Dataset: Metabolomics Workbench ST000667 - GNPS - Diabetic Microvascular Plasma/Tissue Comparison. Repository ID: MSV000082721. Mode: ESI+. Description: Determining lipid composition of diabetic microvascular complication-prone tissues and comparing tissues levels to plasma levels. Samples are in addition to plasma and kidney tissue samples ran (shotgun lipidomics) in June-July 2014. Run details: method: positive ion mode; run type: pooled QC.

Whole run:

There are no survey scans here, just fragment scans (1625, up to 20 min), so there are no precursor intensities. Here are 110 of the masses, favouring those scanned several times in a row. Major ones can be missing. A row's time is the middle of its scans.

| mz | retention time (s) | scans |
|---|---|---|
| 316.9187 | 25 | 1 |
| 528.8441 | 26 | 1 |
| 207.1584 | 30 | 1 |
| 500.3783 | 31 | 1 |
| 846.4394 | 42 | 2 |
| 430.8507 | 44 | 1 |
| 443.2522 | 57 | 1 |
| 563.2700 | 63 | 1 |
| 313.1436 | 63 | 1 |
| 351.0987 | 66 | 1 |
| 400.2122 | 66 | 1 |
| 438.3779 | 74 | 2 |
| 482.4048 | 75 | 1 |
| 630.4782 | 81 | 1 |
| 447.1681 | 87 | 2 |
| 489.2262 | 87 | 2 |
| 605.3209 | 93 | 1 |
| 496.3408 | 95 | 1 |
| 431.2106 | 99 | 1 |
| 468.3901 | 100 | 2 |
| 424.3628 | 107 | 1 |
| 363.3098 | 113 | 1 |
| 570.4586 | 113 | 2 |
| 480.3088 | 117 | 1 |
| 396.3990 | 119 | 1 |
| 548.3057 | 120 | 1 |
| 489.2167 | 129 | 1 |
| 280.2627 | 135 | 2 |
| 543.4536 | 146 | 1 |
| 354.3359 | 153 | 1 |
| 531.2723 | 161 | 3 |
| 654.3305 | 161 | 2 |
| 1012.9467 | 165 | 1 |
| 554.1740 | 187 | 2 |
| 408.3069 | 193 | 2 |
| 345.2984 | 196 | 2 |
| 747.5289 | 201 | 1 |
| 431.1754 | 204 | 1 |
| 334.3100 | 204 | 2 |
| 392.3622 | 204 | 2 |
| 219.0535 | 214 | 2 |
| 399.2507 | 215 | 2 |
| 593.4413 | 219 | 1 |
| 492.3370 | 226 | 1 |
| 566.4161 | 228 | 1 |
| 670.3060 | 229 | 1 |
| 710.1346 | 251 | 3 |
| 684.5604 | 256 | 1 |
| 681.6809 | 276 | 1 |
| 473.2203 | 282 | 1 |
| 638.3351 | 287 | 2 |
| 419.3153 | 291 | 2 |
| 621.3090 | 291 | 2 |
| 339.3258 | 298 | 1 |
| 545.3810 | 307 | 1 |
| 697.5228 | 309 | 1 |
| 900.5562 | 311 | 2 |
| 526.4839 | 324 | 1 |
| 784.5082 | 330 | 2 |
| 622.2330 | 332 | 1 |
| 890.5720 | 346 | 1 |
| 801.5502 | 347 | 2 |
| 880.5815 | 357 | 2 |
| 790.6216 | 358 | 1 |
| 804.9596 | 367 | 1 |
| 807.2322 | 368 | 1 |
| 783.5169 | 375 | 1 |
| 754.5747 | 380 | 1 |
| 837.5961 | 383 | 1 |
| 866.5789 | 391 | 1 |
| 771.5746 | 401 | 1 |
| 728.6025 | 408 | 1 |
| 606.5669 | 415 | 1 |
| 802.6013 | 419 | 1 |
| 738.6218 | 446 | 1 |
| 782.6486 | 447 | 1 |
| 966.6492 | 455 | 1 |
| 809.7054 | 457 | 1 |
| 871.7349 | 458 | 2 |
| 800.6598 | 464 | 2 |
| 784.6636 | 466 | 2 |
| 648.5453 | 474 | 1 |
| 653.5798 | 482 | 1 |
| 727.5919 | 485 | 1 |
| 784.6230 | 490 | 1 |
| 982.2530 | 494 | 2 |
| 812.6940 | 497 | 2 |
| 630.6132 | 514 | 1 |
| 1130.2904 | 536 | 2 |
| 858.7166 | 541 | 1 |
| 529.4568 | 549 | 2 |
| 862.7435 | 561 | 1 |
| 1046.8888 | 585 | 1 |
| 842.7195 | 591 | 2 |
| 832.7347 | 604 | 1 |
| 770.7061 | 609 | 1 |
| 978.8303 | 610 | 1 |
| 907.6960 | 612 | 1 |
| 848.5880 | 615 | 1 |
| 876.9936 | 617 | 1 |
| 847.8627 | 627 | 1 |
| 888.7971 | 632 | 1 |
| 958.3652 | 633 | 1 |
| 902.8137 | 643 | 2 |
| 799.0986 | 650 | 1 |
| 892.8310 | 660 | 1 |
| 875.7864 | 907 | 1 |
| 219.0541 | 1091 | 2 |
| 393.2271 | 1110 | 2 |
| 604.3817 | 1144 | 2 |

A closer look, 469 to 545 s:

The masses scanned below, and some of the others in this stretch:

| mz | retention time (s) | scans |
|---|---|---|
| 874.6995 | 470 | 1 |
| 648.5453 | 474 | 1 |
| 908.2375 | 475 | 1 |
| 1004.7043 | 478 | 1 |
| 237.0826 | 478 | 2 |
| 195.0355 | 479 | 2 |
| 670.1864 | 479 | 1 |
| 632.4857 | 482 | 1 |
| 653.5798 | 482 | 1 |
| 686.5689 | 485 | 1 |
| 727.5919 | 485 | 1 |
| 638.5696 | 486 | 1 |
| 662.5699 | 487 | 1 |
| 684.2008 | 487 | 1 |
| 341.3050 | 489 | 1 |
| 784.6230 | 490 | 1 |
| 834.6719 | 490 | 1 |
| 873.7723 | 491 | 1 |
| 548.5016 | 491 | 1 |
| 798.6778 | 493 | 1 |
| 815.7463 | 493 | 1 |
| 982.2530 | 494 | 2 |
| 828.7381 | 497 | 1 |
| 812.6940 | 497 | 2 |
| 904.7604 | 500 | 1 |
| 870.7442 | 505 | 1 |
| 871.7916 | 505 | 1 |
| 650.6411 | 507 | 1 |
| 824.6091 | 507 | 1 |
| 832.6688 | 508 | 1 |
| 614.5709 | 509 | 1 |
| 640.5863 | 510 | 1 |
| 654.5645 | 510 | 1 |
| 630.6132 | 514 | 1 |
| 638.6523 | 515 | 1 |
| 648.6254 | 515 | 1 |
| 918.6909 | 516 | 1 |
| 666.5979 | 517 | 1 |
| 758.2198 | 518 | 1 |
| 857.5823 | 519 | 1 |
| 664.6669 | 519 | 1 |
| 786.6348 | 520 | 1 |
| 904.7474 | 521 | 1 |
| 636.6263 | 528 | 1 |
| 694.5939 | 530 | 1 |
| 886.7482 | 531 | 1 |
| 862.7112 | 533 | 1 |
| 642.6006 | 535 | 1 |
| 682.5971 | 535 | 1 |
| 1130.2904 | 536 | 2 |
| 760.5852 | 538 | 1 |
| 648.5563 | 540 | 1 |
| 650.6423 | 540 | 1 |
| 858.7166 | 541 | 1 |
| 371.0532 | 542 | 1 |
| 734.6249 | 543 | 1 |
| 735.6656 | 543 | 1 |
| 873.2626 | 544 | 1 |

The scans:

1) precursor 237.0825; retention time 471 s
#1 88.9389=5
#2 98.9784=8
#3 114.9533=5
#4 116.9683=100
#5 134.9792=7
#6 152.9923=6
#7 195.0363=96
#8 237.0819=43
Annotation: Reads as inorganic or metal-containing ion. Confidence 0.93.

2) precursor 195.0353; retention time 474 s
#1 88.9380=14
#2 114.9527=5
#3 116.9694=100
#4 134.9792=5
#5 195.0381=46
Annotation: Reads as inorganic or metal-containing ion. Confidence 0.80.

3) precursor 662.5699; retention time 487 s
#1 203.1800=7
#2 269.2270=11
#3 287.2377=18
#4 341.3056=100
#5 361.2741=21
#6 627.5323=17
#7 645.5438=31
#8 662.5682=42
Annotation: Level 3: DG 18:0_20:4 | C41H72O5 | [M+NH4]+. Chain lengths come from the fragments; sn-positions and double-bond positions are open.
Assigned peaks: 203.1800 = C15H23+ | 269.2270 = C20H29+ | 287.2377 = C20H31O+ | 341.3056 = C21H41O3+ | 361.2741 = C23H37O3+ | 627.5323 = C41H71O4+ (H2O + NH3 lost) | 645.5438 = C41H73O5+ (NH3 lost) | 662.5682 = C41H76NO5+ (precursor)

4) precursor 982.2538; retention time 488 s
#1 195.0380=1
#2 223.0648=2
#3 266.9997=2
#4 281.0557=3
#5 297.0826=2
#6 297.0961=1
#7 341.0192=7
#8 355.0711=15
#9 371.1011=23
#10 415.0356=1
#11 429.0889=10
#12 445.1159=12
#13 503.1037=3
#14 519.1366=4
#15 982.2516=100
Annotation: Reads as siloxane background ion. Confidence 0.95.

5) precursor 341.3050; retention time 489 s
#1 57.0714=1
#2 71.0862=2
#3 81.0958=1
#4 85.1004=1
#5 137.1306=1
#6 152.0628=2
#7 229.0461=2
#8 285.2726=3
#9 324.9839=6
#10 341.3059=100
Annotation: Fragments with one fitting formula: 85.1004 C6H13+, 71.0862 C5H11+.

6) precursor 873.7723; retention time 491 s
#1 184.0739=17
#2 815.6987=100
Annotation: Ion formula probably C51H106N2O6P+. Confidence 0.64.
Assigned peaks: 184.0739 = C5H15NO4P+ | 815.6987 = C47H96N2O6P+ (C4H10 lost)

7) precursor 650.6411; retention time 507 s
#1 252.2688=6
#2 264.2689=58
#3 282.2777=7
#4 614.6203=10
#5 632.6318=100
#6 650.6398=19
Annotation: Level 3: Cer 18:1;O2/24:0 | C42H83NO3 | [M+H]+.
Assigned peaks: 252.2688 = C17H34N+ | 264.2689 = C18H34N+ | 632.6318 = C42H82NO2+ (H2O lost) | 650.6398 = C42H84NO3+ (precursor)

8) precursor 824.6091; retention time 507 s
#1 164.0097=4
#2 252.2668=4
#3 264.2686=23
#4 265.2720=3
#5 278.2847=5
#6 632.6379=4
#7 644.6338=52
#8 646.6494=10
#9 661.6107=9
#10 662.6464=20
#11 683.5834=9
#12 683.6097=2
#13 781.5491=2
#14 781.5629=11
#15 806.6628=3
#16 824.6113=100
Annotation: Tentatively the lipid PE 42:4 (C47H86NO8P, [M+H]+). Confidence 0.55.
Assigned peaks: 264.2686 = C18H34N+ | 278.2847 = C19H36N+ | 632.6379 = C42H82NO2+ | 644.6338 = C43H82NO2+ | 646.6494 = C43H84NO2+ | 662.6464 = C43H84NO3+ | 683.6097 = C42H84O4P+ | 781.5629 = C44H80NO8P+• | 824.6113 = C47H87NO8P+ (precursor)

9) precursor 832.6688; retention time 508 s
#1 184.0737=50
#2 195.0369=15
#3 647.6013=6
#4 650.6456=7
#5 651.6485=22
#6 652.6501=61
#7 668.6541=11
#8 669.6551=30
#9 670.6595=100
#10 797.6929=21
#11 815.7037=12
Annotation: Probably PC 39:0, C47H94NO8P, as [M+H]+. This scan alone may not settle the call. Confidence 0.76.
Assigned peaks: 184.0737 = C5H15NO4P+ | 647.6013 = C42H79O4+ | 650.6456 = C42H84NO3+ | 651.6485 = C46H83O+ | 668.6541 = C42H86NO4+ | 669.6551 = C46H85O2+

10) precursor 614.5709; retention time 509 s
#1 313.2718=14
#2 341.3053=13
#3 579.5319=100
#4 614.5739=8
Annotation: Composition C37H76NO5+; not identified further. This scan alone may not settle the call.

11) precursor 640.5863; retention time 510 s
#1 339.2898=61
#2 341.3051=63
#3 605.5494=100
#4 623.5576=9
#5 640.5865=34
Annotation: DG 18:0_18:1, C39H74O5, [M+NH4]+; diacylglycerol by its class-specific fragments.
Assigned peaks: 339.2898 = C21H39O3+ | 341.3051 = C21H41O3+ | 605.5494 = C39H73O4+ (H2O + NH3 lost) | 640.5865 = C39H78NO5+ (precursor)

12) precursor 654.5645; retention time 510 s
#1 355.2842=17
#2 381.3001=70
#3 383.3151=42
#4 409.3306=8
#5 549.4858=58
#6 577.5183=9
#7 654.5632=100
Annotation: Likely formula C39H72O6 ([M+NH4]+, ion C39H76NO6+). Confidence 0.99. Class: Glycerolipids.
Assigned peaks: 355.2842 = C21H39O4+ | 381.3001 = C23H41O4+ | 383.3151 = C23H43O4+ | 409.3306 = C25H45O4+ | 549.4858 = C35H65O4+ | 577.5183 = C37H69O4+ (C2H7NO2 lost) | 654.5632 = C39H76NO6+ (precursor)

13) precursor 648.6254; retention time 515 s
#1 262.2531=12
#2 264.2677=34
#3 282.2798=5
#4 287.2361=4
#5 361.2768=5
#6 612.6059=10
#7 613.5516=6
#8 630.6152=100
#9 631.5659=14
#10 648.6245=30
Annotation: Cer 42:2;O2, C42H81NO3, [M+H]+; ceramide by its class-specific fragments.
Assigned peaks: 262.2531 = C18H32N+ | 264.2677 = C18H34N+ | 282.2798 = C18H36NO+ | 287.2361 = C20H31O+ | 612.6059 = C42H78NO+ (2 H2O lost) | 648.6245 = C42H82NO3+ (precursor)

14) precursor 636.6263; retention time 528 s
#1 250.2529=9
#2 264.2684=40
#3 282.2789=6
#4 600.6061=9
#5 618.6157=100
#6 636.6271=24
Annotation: [M+H]+ of Cer 18:1;O2/23:0, C41H81NO3 (rule-based lipid annotation).
Assigned peaks: 250.2529 = C17H32N+ | 264.2684 = C18H34N+ | 282.2789 = C18H36NO+ | 600.6061 = C41H78NO+ (2 H2O lost) | 618.6157 = C41H80NO2+ (H2O lost) | 636.6271 = C41H82NO3+ (precursor)

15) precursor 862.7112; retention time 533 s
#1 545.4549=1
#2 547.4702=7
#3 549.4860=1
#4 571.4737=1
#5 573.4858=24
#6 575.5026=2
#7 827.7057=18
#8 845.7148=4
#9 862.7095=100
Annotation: Probably HexCer 44:1;O2, C50H97NO8, as [M+Na]+. This ion alone may not settle the call. Confidence 0.87.
Assigned peaks: 545.4549 = C33H62NaO4+ | 571.4737 = C35H64NaO4+ | 573.4858 = C35H66NaO4+ | 862.7095 = C50H97NNaO8+ (precursor)

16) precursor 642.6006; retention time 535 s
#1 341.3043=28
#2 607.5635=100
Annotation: Lipid: DG 18:0_18:0 (C39H76O5, [M+NH4]+).
Assigned peaks: 341.3043 = C21H41O3+ | 607.5635 = C39H75O4+ (H2O + NH3 lost)

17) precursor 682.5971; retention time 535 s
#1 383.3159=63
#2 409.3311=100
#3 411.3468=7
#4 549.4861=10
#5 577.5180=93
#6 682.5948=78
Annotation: triacylglycerol; TG 38:1; C41H76O6; [M+NH4]+.
Assigned peaks: 383.3159 = C23H43O4+ | 409.3311 = C25H45O4+ | 411.3468 = C25H47O4+ | 549.4861 = C35H65O4+ | 577.5180 = C37H69O4+ | 682.5948 = C41H80NO6+ (precursor)

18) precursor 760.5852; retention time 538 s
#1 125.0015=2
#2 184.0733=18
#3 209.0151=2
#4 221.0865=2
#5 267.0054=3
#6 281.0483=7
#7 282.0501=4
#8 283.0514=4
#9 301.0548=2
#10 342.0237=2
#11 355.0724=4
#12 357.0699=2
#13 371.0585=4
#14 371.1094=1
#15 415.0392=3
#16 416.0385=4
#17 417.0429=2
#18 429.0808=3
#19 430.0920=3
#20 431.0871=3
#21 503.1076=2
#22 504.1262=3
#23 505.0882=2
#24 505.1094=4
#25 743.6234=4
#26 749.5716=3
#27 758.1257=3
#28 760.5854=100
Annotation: phosphatidylcholine; PC 34:1; C42H82NO8P; [M+H]+.
Assigned peaks: 184.0733 = C5H15NO4P+ | 760.5854 = C42H83NO8P+ (precursor)

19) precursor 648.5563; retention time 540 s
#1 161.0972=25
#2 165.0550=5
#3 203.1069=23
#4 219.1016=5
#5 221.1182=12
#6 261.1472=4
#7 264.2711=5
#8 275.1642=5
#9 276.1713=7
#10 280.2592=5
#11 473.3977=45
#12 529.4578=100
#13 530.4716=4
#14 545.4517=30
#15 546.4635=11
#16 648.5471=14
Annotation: Ion formula probably C40H74NO5+.

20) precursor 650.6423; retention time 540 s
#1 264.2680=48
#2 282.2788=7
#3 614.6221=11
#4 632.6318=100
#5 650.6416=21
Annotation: ceramide; Cer 18:1;O2/24:0; C42H83NO3; [M+H]+.
Assigned peaks: 264.2680 = C18H34N+ | 282.2788 = C18H36NO+ | 614.6221 = C42H80NO+ (2 H2O lost) | 632.6318 = C42H82NO2+ (H2O lost) | 650.6416 = C42H84NO3+ (precursor)

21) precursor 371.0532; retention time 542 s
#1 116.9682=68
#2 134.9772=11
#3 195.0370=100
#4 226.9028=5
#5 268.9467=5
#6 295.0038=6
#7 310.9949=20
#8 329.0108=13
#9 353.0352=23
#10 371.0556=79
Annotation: Reads as metal adduct ion. Confidence 0.78.

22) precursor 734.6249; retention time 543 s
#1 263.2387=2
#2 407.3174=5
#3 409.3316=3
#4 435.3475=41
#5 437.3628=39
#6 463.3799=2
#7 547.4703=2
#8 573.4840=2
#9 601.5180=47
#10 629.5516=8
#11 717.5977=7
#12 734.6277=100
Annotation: [M+NH4]+ of TG 42:3, C45H80O6 (rule-based lipid annotation).
Assigned peaks: 263.2387 = C18H31O+ | 407.3174 = C25H43O4+ | 409.3316 = C25H45O4+ | 435.3475 = C27H47O4+ | 437.3628 = C27H49O4+ | 463.3799 = C29H51O4+ | 547.4703 = C35H63O4+ | 601.5180 = C39H69O4+ | 629.5516 = C41H73O4+ | 734.6277 = C45H84NO6+ (precursor)

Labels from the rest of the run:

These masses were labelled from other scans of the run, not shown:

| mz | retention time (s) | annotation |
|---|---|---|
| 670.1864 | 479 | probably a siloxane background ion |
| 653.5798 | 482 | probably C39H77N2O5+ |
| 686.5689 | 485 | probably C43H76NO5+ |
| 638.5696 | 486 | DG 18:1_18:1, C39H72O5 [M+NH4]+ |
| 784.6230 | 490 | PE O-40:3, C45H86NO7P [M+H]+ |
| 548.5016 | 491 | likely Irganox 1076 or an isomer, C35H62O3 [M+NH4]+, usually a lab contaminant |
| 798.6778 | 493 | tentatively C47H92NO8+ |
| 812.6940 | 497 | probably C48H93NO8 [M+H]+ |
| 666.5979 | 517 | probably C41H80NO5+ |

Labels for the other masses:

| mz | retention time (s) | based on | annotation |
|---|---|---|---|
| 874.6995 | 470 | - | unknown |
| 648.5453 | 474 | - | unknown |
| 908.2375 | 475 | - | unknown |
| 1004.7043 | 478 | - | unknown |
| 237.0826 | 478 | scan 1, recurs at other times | probably an inorganic or metal-containing ion (perhaps background, or a peak's tail) |
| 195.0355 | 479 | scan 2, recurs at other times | probably an inorganic or metal-containing ion (perhaps background, or a peak's tail) |
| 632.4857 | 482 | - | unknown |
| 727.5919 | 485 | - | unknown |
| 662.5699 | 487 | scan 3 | DG 18:0_20:4, C41H72O5 [M+NH4]+ |
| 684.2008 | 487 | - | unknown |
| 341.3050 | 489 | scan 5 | unknown |
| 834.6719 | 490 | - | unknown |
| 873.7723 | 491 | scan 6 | tentatively C51H106N2O6P+ |
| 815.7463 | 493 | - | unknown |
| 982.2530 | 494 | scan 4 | probably a siloxane background ion |
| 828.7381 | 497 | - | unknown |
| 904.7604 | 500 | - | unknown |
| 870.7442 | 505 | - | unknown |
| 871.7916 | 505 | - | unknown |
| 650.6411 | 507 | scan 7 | Cer 18:1;O2/24:0, C42H83NO3 [M+H]+ |
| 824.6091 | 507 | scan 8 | tentatively PE 42:4, C47H86NO8P [M+H]+ |
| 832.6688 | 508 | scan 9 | likely PC 39:0, C47H94NO8P [M+H]+ |
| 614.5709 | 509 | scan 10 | probably C37H76NO5+ |
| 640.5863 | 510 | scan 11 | DG 18:0_18:1, C39H74O5 [M+NH4]+ |
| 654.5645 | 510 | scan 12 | probably C39H72O6 [M+NH4]+ |
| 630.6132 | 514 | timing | probably [M+H-H2O]+ of the molecule that gives 648.6254 (Cer 42:2;O2) |
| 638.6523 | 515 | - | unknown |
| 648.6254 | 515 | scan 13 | Cer 42:2;O2, C42H81NO3 [M+H]+ |
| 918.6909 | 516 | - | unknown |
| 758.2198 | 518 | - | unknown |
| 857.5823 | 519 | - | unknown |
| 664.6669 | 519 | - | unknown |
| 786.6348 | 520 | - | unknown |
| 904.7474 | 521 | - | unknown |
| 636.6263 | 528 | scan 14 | Cer 18:1;O2/23:0, C41H81NO3 [M+H]+ |
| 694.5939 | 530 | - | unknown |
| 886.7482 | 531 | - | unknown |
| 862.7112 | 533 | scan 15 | likely HexCer 44:1;O2, C50H97NO8 [M+Na]+ |
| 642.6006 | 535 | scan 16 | DG 18:0_18:0, C39H76O5 [M+NH4]+ |
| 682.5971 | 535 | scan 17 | TG 38:1, C41H76O6 [M+NH4]+ |
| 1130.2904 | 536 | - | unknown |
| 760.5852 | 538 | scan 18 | PC 34:1, C42H82NO8P [M+H]+ |
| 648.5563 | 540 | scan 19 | tentatively C40H74NO5+ |
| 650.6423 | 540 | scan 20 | Cer 18:1;O2/24:0, C42H83NO3 [M+H]+ |
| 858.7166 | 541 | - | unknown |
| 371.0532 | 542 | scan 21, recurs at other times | probably a metal adduct ion (perhaps background, or a peak's tail) |
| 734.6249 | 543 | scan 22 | TG 42:3, C45H80O6 [M+NH4]+ |
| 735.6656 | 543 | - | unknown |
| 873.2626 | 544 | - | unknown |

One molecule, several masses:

- At 515 s, 2 masses probably come from one molecule, Cer 42:2;O2 (C42H81NO3): 648.6254 [M+H]+ and 630.6132 [M+H-H2O]+.